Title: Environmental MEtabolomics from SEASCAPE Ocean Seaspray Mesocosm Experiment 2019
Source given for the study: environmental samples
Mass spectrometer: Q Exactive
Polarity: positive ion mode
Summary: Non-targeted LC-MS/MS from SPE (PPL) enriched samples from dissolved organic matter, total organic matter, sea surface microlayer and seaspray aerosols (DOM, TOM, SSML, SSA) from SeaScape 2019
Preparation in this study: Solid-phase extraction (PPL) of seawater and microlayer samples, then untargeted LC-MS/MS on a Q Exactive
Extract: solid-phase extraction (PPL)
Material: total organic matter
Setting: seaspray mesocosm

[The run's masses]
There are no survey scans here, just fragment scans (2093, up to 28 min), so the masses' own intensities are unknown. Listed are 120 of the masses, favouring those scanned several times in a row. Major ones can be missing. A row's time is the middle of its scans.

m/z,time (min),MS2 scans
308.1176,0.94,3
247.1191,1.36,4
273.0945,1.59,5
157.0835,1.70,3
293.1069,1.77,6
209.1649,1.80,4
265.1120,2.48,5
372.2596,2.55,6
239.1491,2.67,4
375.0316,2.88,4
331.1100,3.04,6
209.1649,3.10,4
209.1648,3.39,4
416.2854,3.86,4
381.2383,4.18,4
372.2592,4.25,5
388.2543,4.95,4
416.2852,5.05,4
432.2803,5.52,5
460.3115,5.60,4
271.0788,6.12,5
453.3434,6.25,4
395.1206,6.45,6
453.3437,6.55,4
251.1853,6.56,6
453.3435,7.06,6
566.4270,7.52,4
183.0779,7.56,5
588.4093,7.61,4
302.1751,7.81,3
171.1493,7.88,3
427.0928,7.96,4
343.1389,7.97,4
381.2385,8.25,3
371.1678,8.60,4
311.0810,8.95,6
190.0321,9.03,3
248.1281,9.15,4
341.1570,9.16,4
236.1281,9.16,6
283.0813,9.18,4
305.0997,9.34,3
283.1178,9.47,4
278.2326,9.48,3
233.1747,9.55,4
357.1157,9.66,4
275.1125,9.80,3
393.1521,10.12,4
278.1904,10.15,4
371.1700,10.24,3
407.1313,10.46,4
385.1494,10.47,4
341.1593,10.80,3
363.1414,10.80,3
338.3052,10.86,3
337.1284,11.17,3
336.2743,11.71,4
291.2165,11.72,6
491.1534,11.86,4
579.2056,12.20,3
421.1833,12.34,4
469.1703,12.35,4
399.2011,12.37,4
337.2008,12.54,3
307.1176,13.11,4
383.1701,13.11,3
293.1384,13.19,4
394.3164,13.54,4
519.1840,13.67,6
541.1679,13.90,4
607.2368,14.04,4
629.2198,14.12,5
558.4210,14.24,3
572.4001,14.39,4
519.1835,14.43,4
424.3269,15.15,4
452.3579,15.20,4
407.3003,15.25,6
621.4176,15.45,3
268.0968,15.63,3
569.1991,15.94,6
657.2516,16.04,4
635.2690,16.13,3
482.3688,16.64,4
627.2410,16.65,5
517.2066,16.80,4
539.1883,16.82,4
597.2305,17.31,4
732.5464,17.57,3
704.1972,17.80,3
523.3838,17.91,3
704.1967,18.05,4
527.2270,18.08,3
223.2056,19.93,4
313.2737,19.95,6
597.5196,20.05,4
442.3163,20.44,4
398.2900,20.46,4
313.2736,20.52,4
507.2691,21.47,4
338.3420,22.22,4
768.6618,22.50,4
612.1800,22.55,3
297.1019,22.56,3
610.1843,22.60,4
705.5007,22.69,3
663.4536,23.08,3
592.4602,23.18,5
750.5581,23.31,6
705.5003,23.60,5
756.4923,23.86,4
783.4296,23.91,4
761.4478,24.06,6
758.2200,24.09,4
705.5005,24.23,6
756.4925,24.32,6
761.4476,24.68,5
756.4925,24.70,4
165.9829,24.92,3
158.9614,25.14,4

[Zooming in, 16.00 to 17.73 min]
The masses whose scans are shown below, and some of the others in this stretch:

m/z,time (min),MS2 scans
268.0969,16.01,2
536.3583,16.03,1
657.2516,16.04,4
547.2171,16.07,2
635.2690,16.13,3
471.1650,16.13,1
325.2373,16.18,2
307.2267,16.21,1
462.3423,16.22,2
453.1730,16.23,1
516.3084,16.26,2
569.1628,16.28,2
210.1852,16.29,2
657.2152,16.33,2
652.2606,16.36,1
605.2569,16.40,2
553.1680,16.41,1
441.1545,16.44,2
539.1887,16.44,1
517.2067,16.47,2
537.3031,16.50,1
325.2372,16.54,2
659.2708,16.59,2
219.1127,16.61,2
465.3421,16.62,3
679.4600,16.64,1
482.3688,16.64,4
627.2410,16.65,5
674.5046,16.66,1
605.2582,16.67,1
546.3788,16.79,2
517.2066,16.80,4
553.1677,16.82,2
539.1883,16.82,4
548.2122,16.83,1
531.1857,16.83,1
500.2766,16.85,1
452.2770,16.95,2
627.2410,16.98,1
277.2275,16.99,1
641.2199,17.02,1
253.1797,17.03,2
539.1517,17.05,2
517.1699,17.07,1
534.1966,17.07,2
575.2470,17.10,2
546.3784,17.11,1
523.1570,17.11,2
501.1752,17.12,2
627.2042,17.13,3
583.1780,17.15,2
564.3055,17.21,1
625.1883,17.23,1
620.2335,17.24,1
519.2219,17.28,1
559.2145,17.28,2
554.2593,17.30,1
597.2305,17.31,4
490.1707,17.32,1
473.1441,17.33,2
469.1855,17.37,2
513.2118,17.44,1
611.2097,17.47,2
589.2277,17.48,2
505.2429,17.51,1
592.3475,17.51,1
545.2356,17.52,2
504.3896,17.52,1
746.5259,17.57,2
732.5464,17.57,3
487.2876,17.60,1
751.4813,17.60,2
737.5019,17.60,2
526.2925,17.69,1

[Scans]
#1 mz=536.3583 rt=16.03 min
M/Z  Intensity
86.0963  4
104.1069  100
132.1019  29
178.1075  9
C30H50NO7+ fits the precursor's mass; [M+H]+ of C30H49NO7. Structure not assigned.
Peaks:
  86.0963 = C5H12N+
  104.1069 = C5H14NO+
  132.1019 = C6H14NO2+
  178.1075 = C7H16NO4+

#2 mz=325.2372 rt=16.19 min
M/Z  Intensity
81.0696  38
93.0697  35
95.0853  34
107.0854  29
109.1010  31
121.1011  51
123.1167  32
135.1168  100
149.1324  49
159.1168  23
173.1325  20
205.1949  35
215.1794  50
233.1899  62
Probably MG 16:3, C19H32O4, as [M+H]+. Estimated probability 0.88.
Peaks:
  81.0696 = C6H9+
  93.0697 = C7H9+
  95.0853 = C7H11+
  107.0854 = C8H11+
  109.1010 = C8H13+
  121.1011 = C9H13+
  123.1167 = C9H15+
  135.1168 = C10H15+
  149.1324 = C11H17+
  159.1168 = C12H15+
  173.1325 = C13H17+
  205.1949 = C15H25+
  215.1794 = C16H23+
  233.1899 = C16H25O+

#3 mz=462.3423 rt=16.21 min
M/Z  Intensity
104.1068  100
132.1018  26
Composition C24H48NO7+; not identified further. Estimated probability 0.90.
Peaks:
  104.1068 = C5H14NO+
  132.1018 = C6H14NO2+

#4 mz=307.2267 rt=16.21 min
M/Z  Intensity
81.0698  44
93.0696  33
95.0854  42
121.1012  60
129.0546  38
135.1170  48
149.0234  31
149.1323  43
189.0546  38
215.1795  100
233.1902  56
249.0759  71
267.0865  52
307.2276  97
Elutes with scan 2, and together they fit one molecule, C19H32O4, as [M+H]+ there and [M+H-H2O]+ here. That would make the ion C19H31O3+.
Peaks:
  81.0698 = C6H9+
  93.0696 = C7H9+
  95.0854 = C7H11+
  121.1012 = C9H13+
  129.0546 = C6H9O3+
  135.1170 = C10H15+
  149.1323 = C11H17+
  215.1795 = C16H23+
  233.1902 = C16H25O+
  307.2276 = C19H31O3+ precursor

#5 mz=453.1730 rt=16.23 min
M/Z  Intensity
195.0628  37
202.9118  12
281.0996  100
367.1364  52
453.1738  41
Ion C20H30NaO10+, likely [M+Na]+ of C20H30O10; structure open. Estimated probability 0.97. Class: Carboxylic acids and derivatives.
Peaks:
  195.0628 = C8H12NaO4+
  281.0996 = C12H18NaO6+
  367.1364 = C16H24NaO8+
  453.1738 = C20H30NaO10+ precursor
Chance of each structure for C20H30O10 [M+Na]+:
  CC1CC(=O)OC(C)CC(=O)OC(C)CC(=O)OC(C)CC(=O)OC(C)CC(=O)O1: 0.51
  CCC1OC(=O)C(CC)OC(=O)C(CC)OC(=O)C(CC)OC(=O)C(CC)OC1=O: 0.04
  not listed: 0.45

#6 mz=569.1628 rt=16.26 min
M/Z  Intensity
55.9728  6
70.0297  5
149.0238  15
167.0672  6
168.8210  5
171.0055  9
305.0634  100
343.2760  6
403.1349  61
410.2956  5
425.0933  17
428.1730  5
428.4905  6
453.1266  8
Tentative composition C27H30NaO12+. Estimated probability 0.86.
Peaks:
  149.0238 = C8H5O3+
  167.0672 = C7H12NaO3+
  305.0634 = C13H14NaO7+
  403.1349 = C19H24NaO8+

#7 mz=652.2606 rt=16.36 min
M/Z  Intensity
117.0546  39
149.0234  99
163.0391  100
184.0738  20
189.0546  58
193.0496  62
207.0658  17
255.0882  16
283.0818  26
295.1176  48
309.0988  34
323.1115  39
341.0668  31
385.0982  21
Composition C31H42NO14+; not identified further. Estimated probability 0.95.
Peaks:
  117.0546 = C5H9O3+
  149.0234 = C8H5O3+
  163.0391 = C9H7O3+
  189.0546 = C11H9O3+
  193.0496 = C10H9O4+
  207.0658 = C11H11O4+
  255.0882 = C15H13NO3+•
  283.0818 = C13H15O7+
  295.1176 = C15H19O6+
  309.0988 = C18H15NO4+•
  323.1115 = C16H19O7+
  385.0982 = C13H21O13+

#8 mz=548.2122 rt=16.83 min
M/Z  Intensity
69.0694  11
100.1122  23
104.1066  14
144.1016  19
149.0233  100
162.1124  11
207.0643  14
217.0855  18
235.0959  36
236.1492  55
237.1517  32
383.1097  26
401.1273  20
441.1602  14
Composition C27H34NO11+; not identified further. This ion alone may not settle the call. Estimated probability 0.94.
Peaks:
  69.0694 = C5H9+
  149.0233 = C8H5O3+
  162.1124 = C7H16NO3+
  207.0643 = C11H11O4+
  217.0855 = C13H13O3+
  235.0959 = C13H15O4+
  236.1492 = C10H22NO5+
  237.1517 = C17H19N+•

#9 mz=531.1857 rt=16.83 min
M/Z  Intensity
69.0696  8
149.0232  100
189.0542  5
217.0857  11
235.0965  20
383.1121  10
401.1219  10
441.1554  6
Ion C27H31O11+, likely [M+H]+ of C27H30O11; structure open. Estimated probability 0.93.
Peaks:
  69.0696 = C5H9+
  149.0232 = C8H5O3+
  189.0542 = C11H9O3+
  217.0857 = C13H13O3+
  235.0965 = C13H15O4+
  383.1121 = C21H19O7+
  401.1219 = C21H21O8+
  441.1554 = C24H25O8+

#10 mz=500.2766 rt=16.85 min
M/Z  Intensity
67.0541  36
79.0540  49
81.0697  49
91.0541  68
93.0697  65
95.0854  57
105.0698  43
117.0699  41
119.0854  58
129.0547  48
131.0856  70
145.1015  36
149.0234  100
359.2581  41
Lipid: LPE 20:5 (C25H42NO7P, [M+H]+).
Peaks:
  67.0541 = C5H7+
  79.0540 = C6H7+
  81.0697 = C6H9+
  91.0541 = C7H7+
  93.0697 = C7H9+
  95.0854 = C7H11+
  105.0698 = C8H9+
  117.0699 = C9H9+
  119.0854 = C9H11+
  129.0547 = C6H9O3+
  131.0856 = C10H11+
  145.1015 = C11H13+
  149.0234 = C8H5O3+
  359.2581 = C23H35O3+

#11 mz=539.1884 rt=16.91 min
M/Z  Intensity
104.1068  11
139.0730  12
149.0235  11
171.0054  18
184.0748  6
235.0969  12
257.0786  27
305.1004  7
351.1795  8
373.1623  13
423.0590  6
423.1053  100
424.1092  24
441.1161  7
Ion C27H32NaO10+, likely [M+Na]+ of C27H32O10; structure open. Estimated probability 0.96.
Peaks:
  139.0730 = C6H12NaO2+
  149.0235 = C8H5O3+
  235.0969 = C13H15O4+
  257.0786 = C13H14NaO4+
  351.1795 = C19H27O6+
  373.1623 = C19H26NaO6+
  423.1053 = C21H20NaO8+
  441.1161 = C21H22NaO9+

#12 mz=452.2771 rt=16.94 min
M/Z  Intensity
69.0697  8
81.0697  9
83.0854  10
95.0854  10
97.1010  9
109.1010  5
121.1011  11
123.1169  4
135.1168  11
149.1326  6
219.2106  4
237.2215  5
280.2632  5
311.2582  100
Lipid: LPE 16:1 (C21H42NO7P, [M+H]+).
Peaks:
  69.0697 = C5H9+
  81.0697 = C6H9+
  83.0854 = C6H11+
  95.0854 = C7H11+
  97.1010 = C7H13+
  109.1010 = C8H13+
  121.1011 = C9H13+
  123.1169 = C9H15+
  135.1168 = C10H15+
  149.1326 = C11H17+
  219.2106 = C16H27+
  237.2215 = C16H29O+
  280.2632 = C18H34NO+
  311.2582 = C19H35O3+

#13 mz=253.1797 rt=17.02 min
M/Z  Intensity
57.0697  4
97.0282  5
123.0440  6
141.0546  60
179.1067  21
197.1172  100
Ion C15H25O3+, likely [M+H]+ of C15H24O3; structure open. Estimated probability 0.95.
Peaks:
  57.0697 = C4H9+
  97.0282 = C5H5O2+
  123.0440 = C7H7O2+
  141.0546 = C7H9O3+
  179.1067 = C11H15O2+
  197.1172 = C11H17O3+
Chance of each structure for C15H24O3 [M+H]+:
  5,7-ditert-butyl-8-oxabicyclo[3.2.1]octane-3,6-dione, CC(C)(C)C1C(=O)C2(C(C)(C)C)CC(=O)CC1O2: 0.09
  CC(C)(C)CC(=O)C=CC=CC(=O)OC(C)(C)C (in silico): 0.04
  not listed: 0.87

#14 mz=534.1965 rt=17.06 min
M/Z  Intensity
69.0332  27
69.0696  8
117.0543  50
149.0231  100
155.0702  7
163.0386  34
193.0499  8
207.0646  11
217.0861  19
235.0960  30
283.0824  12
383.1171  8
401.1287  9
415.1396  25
Ion C26H32NO11+, likely [M+NH4]+ of C26H28O11; structure open. Estimated probability 0.95.
Peaks:
  69.0332 = C4H5O+
  69.0696 = C5H9+
  117.0543 = C5H9O3+
  149.0231 = C8H5O3+
  155.0702 = C8H11O3+
  163.0386 = C9H7O3+
  193.0499 = C10H9O4+
  207.0646 = C11H11O4+
  217.0861 = C13H13O3+
  235.0960 = C13H15O4+
  415.1396 = C22H23O8+

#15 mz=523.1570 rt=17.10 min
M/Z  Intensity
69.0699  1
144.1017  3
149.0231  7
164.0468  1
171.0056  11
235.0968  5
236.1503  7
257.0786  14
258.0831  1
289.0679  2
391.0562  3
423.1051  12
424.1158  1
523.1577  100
Ion C26H28NaO10+, likely [M+Na]+ of C26H28O10; structure open. Estimated probability 0.93.
Peaks:
  69.0699 = C5H9+
  149.0231 = C8H5O3+
  235.0968 = C13H15O4+
  257.0786 = C13H14NaO4+
  289.0679 = C13H14NaO6+
  423.1051 = C21H20NaO8+
  523.1577 = C26H28NaO10+ precursor

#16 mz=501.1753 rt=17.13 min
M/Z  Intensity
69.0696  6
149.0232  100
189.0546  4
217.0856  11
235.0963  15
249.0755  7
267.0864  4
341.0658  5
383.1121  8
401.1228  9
Appears at about the same time as scan 15, and the two masses fit one molecule, C26H28O10, as [M+Na]+ there and [M+H]+ here. The ion is then C26H29O10+.
Peaks:
  69.0696 = C5H9+
  149.0232 = C8H5O3+
  189.0546 = C11H9O3+
  217.0856 = C13H13O3+
  235.0963 = C13H15O4+
  249.0755 = C13H13O5+
  267.0864 = C13H15O6+
  341.0658 = C18H13O7+
  383.1121 = C21H19O7+
  401.1228 = C21H21O8+

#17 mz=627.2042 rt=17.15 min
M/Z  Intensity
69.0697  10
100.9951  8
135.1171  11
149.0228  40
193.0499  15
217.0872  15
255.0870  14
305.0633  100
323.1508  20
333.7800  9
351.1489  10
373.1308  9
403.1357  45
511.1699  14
Ion C30H36NaO13+, likely [M+Na]+ of C30H36O13; structure open. Estimated probability 0.91.
Peaks:
  69.0697 = C5H9+
  135.1171 = C10H15+
  149.0228 = C8H5O3+
  193.0499 = C10H9O4+
  255.0870 = C12H15O6+
  305.0633 = C13H14NaO7+
  403.1357 = C19H24NaO8+

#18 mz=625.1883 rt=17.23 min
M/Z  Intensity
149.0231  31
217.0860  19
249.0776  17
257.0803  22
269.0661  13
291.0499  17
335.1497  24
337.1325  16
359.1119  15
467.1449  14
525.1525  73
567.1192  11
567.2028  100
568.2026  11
Ion C30H34NaO13+, likely [M+Na]+ of C30H34O13; structure open. A better scan would help confirm this. Estimated probability 0.90.
Peaks:
  149.0231 = C8H5O3+
  217.0860 = C13H13O3+
  257.0803 = C15H13O4+
  269.0661 = C12H13O7+
  291.0499 = C14H11O7+
  335.1497 = C18H23O6+
  359.1119 = C19H19O7+

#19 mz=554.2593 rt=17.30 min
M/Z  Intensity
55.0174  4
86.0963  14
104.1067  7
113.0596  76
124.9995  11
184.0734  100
Fragments with one fitting formula: 113.0596 C6H9O2+, 104.1067 C5H14NO+, 86.0963 C5H12N+.

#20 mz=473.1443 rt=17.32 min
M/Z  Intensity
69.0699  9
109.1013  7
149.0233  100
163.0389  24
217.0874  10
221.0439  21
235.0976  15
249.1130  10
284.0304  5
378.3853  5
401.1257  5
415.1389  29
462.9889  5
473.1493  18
Tentative composition C24H25O10+. Estimated probability 0.72.
Peaks:
  69.0699 = C5H9+
  109.1013 = C8H13+
  149.0233 = C8H5O3+
  163.0389 = C9H7O3+
  221.0439 = C11H9O5+
  249.1130 = C14H17O4+
  415.1389 = C22H23O8+
  473.1493 = C24H25O10+ precursor
Chance of each structure for C24H24O10 [M+H]+:
  O=C1OCCOCCOC(=O)c2ccc(cc2)C(=O)OCCOCCOC(=O)c2ccc1cc2: 0.41
  O=C1OCCOCCOC(=O)c2ccccc2C(=O)OCCOCCOC(=O)c2ccccc21: 0.10
  not listed: 0.49

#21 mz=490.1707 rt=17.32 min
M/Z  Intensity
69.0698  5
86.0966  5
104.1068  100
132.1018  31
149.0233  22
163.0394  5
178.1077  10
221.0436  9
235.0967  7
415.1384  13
Tentative composition C24H28NO10+. This ion alone may not settle the call. Estimated probability 0.71.
Peaks:
  69.0698 = C5H9+
  149.0233 = C8H5O3+
  163.0394 = C9H7O3+
  178.1077 = C7H16NO4+
  221.0436 = C11H9O5+
  235.0967 = C13H15O4+
  415.1384 = C22H23O8+

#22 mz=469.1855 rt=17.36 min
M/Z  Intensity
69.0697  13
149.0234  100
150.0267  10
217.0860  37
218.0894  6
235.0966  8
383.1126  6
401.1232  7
Tentative composition C26H29O8+. Estimated probability 0.58.
Peaks:
  69.0697 = C5H9+
  149.0234 = C8H5O3+
  217.0860 = C13H13O3+
  235.0966 = C13H15O4+
  383.1126 = C21H19O7+
  401.1232 = C21H21O8+

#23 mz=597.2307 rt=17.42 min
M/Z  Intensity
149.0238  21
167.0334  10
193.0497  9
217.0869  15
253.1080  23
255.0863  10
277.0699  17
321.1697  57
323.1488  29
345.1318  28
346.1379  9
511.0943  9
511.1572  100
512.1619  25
Ion C30H38NaO11+, likely [M+Na]+ of C30H38O11; structure open. This ion alone may not settle the call. Estimated probability 0.88.
Peaks:
  149.0238 = C8H5O3+
  167.0334 = C8H7O4+
  193.0497 = C10H9O4+
  255.0863 = C12H15O6+
  277.0699 = C14H13O6+
  321.1697 = C18H25O5+
  323.1488 = C17H23O6+
  511.1572 = C25H28NaO10+

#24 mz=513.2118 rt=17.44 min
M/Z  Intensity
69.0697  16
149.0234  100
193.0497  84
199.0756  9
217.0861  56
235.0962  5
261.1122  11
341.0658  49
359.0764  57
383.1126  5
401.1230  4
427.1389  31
Tentative composition C28H33O9+. Estimated probability 0.56.
Peaks:
  69.0697 = C5H9+
  149.0234 = C8H5O3+
  193.0497 = C10H9O4+
  199.0756 = C13H11O2+
  217.0861 = C13H13O3+
  235.0962 = C13H15O4+
  261.1122 = C15H17O4+
  341.0658 = C18H13O7+
  359.0764 = C18H15O8+
  383.1126 = C21H19O7+
  401.1230 = C21H21O8+
  427.1389 = C23H23O8+

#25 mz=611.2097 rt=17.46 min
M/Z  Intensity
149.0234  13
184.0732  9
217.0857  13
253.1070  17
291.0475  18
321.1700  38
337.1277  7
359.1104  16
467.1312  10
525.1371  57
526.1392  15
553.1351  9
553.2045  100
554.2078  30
Ion C30H36NaO12+, likely [M+Na]+ of C30H36O12; structure open. Estimated probability 0.91.
Peaks:
  149.0234 = C8H5O3+
  217.0857 = C13H13O3+
  253.1070 = C13H17O5+
  291.0475 = C12H12NaO7+
  321.1700 = C18H25O5+
  337.1277 = C17H21O7+
  359.1104 = C17H20NaO7+
  467.1312 = C23H24NaO9+
  525.1371 = C25H26NaO11+
  553.2045 = C28H34NaO10+

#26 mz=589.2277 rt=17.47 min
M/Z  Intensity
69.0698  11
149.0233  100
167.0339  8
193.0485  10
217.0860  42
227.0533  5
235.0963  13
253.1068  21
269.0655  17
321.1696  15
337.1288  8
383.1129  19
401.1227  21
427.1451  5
Appears at about the same time as scan 25, and together they fit one molecule, C30H36O12, as [M+Na]+ there and [M+H]+ here. So this ion is probably C30H37O12+.
Peaks:
  69.0698 = C5H9+
  149.0233 = C8H5O3+
  167.0339 = C8H7O4+
  193.0485 = C10H9O4+
  217.0860 = C13H13O3+
  235.0963 = C13H15O4+
  253.1068 = C13H17O5+
  269.0655 = C12H13O7+
  321.1696 = C18H25O5+
  337.1288 = C17H21O7+
  383.1129 = C21H19O7+
  401.1227 = C21H21O8+

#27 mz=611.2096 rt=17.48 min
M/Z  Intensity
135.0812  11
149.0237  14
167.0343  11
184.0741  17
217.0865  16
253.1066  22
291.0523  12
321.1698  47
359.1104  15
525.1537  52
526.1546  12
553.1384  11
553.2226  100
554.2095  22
Composition C30H36NaO12+; not identified further. A better scan would help confirm this.

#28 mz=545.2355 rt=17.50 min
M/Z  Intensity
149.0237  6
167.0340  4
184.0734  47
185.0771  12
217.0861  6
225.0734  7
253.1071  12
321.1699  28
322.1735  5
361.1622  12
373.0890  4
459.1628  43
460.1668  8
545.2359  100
No annotation.

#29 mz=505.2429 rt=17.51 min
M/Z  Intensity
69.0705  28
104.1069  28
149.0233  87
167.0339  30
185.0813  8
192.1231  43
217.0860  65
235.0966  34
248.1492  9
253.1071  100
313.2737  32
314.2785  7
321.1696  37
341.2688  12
Tentative composition C27H37O9+. Estimated probability 0.64.
Peaks:
  69.0705 = C5H9+
  149.0233 = C8H5O3+
  167.0339 = C8H7O4+
  185.0813 = C9H13O4+
  217.0860 = C13H13O3+
  235.0966 = C13H15O4+
  253.1071 = C13H17O5+
  321.1696 = C18H25O5+

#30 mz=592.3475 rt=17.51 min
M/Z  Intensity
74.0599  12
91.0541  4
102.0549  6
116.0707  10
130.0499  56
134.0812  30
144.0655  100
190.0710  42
Formula candidates: C32H50NO9+, score 0.72. Under C32H50NO9+: fragments: 190.0710 C7H12NO5+, 91.0541 C7H7+.

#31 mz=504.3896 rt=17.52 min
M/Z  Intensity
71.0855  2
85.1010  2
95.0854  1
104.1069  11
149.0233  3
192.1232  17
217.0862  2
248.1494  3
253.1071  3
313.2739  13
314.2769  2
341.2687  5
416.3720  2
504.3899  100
Formula candidates: C27H54NO7+, score 0.80. Under C27H54NO7+: peaks explained: 416.3720 C24H50NO4+, 341.2687 C20H37O4+, 313.2739 C19H37O3+, 253.1071 C13H17O5+, 248.1494 C11H22NO5+, 217.0862 C13H13O3+, 192.1232 C8H18NO4+, 149.0233 C8H5O3+, 95.0854 C7H11+, 85.1010 C6H13+, 71.0855 C5H11+.

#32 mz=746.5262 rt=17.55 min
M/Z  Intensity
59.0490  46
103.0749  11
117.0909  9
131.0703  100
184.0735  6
Ion C36H76NO14+, likely [M+NH4]+ of C36H72O14; structure open. Estimated probability 0.92.
Peaks:
  59.0490 = C3H7O+
  103.0749 = C5H11O2+
  117.0909 = C6H13O2+
  131.0703 = C6H11O3+
Chance of each structure for C36H72O14 [M+NH4]+:
  CC(O)COC(C)COC(C)COC(C)COC(C)COC(C)COC(C)COC(C)COC(C)COC(C)COC(C)COCCC(=O)O: 0.16
  not listed: 0.84

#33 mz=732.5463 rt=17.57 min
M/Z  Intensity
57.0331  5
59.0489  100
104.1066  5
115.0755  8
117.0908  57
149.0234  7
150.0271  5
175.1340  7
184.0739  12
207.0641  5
[M+NH4]+ of C36H74O13: PPG (12), CC(O)COC(C)COC(C)COC(C)COC(C)COC(C)COC(C)COC(C)COC(C)COC(C)COC(C)COC(C)CO. Estimated probability 0.91.
Peaks:
  57.0331 = C3H5O+
  59.0489 = C3H7O+
  115.0755 = C6H11O2+
  117.0908 = C6H13O2+
  149.0234 = C8H5O3+
  207.0641 = C11H11O4+
Chance of each structure for C36H74O13 [M+NH4]+:
  PPG (12), CC(O)COC(C)COC(C)COC(C)COC(C)COC(C)COC(C)COC(C)COC(C)COC(C)COC(C)COC(C)CO: 0.91
  not listed: 0.09

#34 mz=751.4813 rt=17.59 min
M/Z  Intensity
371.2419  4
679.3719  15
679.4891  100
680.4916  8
Appears at about the same time as scan 32, and together they fit one molecule, C36H72O14, as [M+NH4]+ there and [M+Na]+ here. So this ion is probably C36H72NaO14+.

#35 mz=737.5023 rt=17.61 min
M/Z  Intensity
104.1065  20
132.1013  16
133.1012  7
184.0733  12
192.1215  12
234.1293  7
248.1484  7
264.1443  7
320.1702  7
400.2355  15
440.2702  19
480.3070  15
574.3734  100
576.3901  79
Comes out with scan 33, and the two masses fit one molecule, C36H74O13, as [M+NH4]+ there and [M+Na]+ here. The ion is then C36H74NaO13+.

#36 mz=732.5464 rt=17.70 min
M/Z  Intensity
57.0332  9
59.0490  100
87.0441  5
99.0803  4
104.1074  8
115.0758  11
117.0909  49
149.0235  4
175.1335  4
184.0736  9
[M+NH4]+ of C36H74O13: PPG (12), CC(O)COC(C)COC(C)COC(C)COC(C)COC(C)COC(C)COC(C)COC(C)COC(C)COC(C)COC(C)CO. Estimated probability 0.92. Class: Organooxygen compounds.
Peaks:
  57.0332 = C3H5O+
  59.0490 = C3H7O+
  87.0441 = C4H7O2+
  99.0803 = C6H11O+
  115.0758 = C6H11O2+
  117.0909 = C6H13O2+
  149.0235 = C8H5O3+
  175.1335 = C9H19O3+
Chance of each structure for C36H74O13 [M+NH4]+:
  PPG (12), CC(O)COC(C)COC(C)COC(C)COC(C)COC(C)COC(C)COC(C)COC(C)COC(C)COC(C)COC(C)CO: 0.92
  not listed: 0.08

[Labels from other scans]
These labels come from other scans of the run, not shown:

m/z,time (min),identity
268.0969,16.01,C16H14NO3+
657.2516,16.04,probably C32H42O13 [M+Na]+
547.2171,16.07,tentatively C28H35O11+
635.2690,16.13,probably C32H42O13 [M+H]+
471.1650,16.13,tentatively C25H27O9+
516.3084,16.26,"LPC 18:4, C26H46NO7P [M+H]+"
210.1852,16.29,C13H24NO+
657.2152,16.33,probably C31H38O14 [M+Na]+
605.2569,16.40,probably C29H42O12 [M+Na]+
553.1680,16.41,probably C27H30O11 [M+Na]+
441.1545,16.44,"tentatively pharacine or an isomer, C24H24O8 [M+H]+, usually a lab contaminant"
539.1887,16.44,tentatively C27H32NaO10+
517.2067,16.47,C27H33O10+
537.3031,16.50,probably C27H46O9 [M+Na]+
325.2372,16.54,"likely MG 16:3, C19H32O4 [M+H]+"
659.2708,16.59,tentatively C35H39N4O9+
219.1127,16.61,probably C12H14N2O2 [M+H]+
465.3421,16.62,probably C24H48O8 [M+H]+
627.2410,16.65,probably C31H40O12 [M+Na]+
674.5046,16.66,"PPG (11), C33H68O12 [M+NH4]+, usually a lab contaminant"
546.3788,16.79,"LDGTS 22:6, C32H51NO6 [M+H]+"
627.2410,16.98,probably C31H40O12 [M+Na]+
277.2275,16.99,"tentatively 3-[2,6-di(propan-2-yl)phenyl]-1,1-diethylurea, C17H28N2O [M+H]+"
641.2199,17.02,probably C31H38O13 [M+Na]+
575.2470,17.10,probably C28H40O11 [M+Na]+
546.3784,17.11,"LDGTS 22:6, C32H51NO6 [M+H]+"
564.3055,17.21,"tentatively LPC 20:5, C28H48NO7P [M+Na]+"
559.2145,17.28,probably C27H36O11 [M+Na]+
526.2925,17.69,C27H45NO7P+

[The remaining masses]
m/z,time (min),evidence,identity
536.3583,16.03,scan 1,probably C30H49NO7 [M+H]+
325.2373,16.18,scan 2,"likely MG 16:3, C19H32O4 [M+H]+"
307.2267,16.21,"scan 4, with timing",probably [M+H-H2O]+ of the molecule that gives 325.2373 (likely MG 16:3)
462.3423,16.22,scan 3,C24H48NO7+
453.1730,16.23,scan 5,probably C20H30O10 [M+Na]+
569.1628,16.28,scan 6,tentatively C27H30NaO12+
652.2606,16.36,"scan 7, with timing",probably [M+NH4]+ of the molecule that gives 657.2152 (C31H38O14)
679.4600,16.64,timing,"probably [M+Na]+ of the molecule that gives 674.5046 (PPG (11)), usually a lab contaminant"
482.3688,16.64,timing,probably [M+NH4]+ of the molecule that gives 465.3421 (C24H48O8)
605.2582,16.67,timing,probably [M+H]+ of the molecule that gives 627.2410 (C31H40O12)
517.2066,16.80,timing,probably [M+H]+ of the molecule that gives 539.1883 (C27H32O10)
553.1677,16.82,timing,probably [M+Na]+ of the molecule that gives 531.1857 (C27H30O11)
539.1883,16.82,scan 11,probably C27H32O10 [M+Na]+
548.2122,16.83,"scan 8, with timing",probably [M+NH4]+ of the molecule that gives 531.1857 (C27H30O11)
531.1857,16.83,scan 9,probably C27H30O11 [M+H]+
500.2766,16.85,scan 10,"LPE 20:5, C25H42NO7P [M+H]+"
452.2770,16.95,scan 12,"LPE 16:1, C21H42NO7P [M+H]+"
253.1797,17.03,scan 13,probably C15H24O3 [M+H]+
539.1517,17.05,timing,probably [M+Na]+ of the molecule that gives 534.1966 (C26H28O11)
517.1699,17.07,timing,probably [M+H]+ of the molecule that gives 534.1966 (C26H28O11)
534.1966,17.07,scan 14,probably C26H28O11 [M+NH4]+
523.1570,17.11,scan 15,probably C26H28O10 [M+Na]+
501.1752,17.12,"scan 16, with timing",probably [M+H]+ of the molecule that gives 523.1570 (C26H28O10)
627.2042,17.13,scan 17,probably C30H36O13 [M+Na]+
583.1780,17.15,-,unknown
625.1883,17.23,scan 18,probably C30H34O13 [M+Na]+
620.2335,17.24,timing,probably [M+NH4]+ of the molecule that gives 625.1883 (C30H34O13)
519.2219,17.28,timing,probably [M+H-H2O]+ of the molecule that gives 559.2145 (C27H36O11)
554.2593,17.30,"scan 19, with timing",probably [M+NH4]+ of the molecule that gives 559.2145 (C27H36O11)
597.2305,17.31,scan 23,probably C30H38O11 [M+Na]+
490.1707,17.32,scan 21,tentatively C24H28NO10+
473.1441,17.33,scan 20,tentatively C24H25O10+
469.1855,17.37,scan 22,tentatively C26H29O8+
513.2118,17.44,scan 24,tentatively C28H33O9+
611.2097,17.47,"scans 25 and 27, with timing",probably [M+Na]+ of the molecule that gives 589.2277 (C30H36O12)
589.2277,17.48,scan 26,probably C30H36O12 [M+H]+
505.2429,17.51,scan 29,tentatively C27H37O9+
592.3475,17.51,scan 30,unknown
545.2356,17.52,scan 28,unknown
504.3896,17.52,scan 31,unknown
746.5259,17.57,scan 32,probably C36H72O14 [M+NH4]+
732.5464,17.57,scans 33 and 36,"PPG (12), C36H74O13 [M+NH4]+, usually a lab contaminant"
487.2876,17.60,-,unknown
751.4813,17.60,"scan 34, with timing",probably [M+Na]+ of the molecule that gives 746.5259 (C36H72O14)
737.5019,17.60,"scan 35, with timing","probably [M+Na]+ of the molecule that gives 732.5464 (PPG (12)), usually a lab contaminant"

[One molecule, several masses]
- At 16.18 min, 2 masses probably come from one molecule, likely MG 16:3 (C19H32O4): 325.2373 [M+H]+ and 307.2267 [M+H-H2O]+.
- At 16.33 min, 2 masses probably come from one molecule, C31H38O14: 657.2152 [M+Na]+ and 652.2606 [M+NH4]+.
- At 16.62 min, 2 masses probably come from one molecule, C24H48O8: 465.3421 [M+H]+ and 482.3688 [M+NH4]+.
- At 16.65 min, 2 masses probably come from one molecule, C31H40O12: 627.2410 [M+Na]+ and 605.2582 [M+H]+.
- At 16.66 min, 2 masses probably come from one molecule, PPG (11) (C33H68O12), usually a lab contaminant: 674.5046 [M+NH4]+ and 679.4600 [M+Na]+.
- At 16.82 min, 2 masses probably come from one molecule, C27H32O10: 539.1883 [M+Na]+ and 517.2066 [M+H]+.
- At 16.83 min, 3 masses probably come from one molecule, C27H30O11: 531.1857 [M+H]+, 553.1677 [M+Na]+ and 548.2122 [M+NH4]+.
- At 17.07 min, 3 masses probably come from one molecule, C26H28O11: 534.1966 [M+NH4]+, 517.1699 [M+H]+ and 539.1517 [M+Na]+.
- At 17.11 min, 2 masses probably come from one molecule, C26H28O10: 523.1570 [M+Na]+ and 501.1752 [M+H]+.
- At 17.23 min, 2 masses probably come from one molecule, C30H34O13: 625.1883 [M+Na]+ and 620.2335 [M+NH4]+.
- At 17.28 min, 3 masses probably come from one molecule, C27H36O11: 559.2145 [M+Na]+, 554.2593 [M+NH4]+ and 519.2219 [M+H-H2O]+.
- At 17.48 min, 2 masses probably come from one molecule, C30H36O12: 589.2277 [M+H]+ and 611.2097 [M+Na]+.
- At 17.57 min, 2 masses probably come from one molecule, C36H72O14: 746.5259 [M+NH4]+ and 751.4813 [M+Na]+.
- At 17.57 min, 2 masses probably come from one molecule, PPG (12) (C36H74O13), usually a lab contaminant: 732.5464 [M+NH4]+ and 737.5019 [M+Na]+.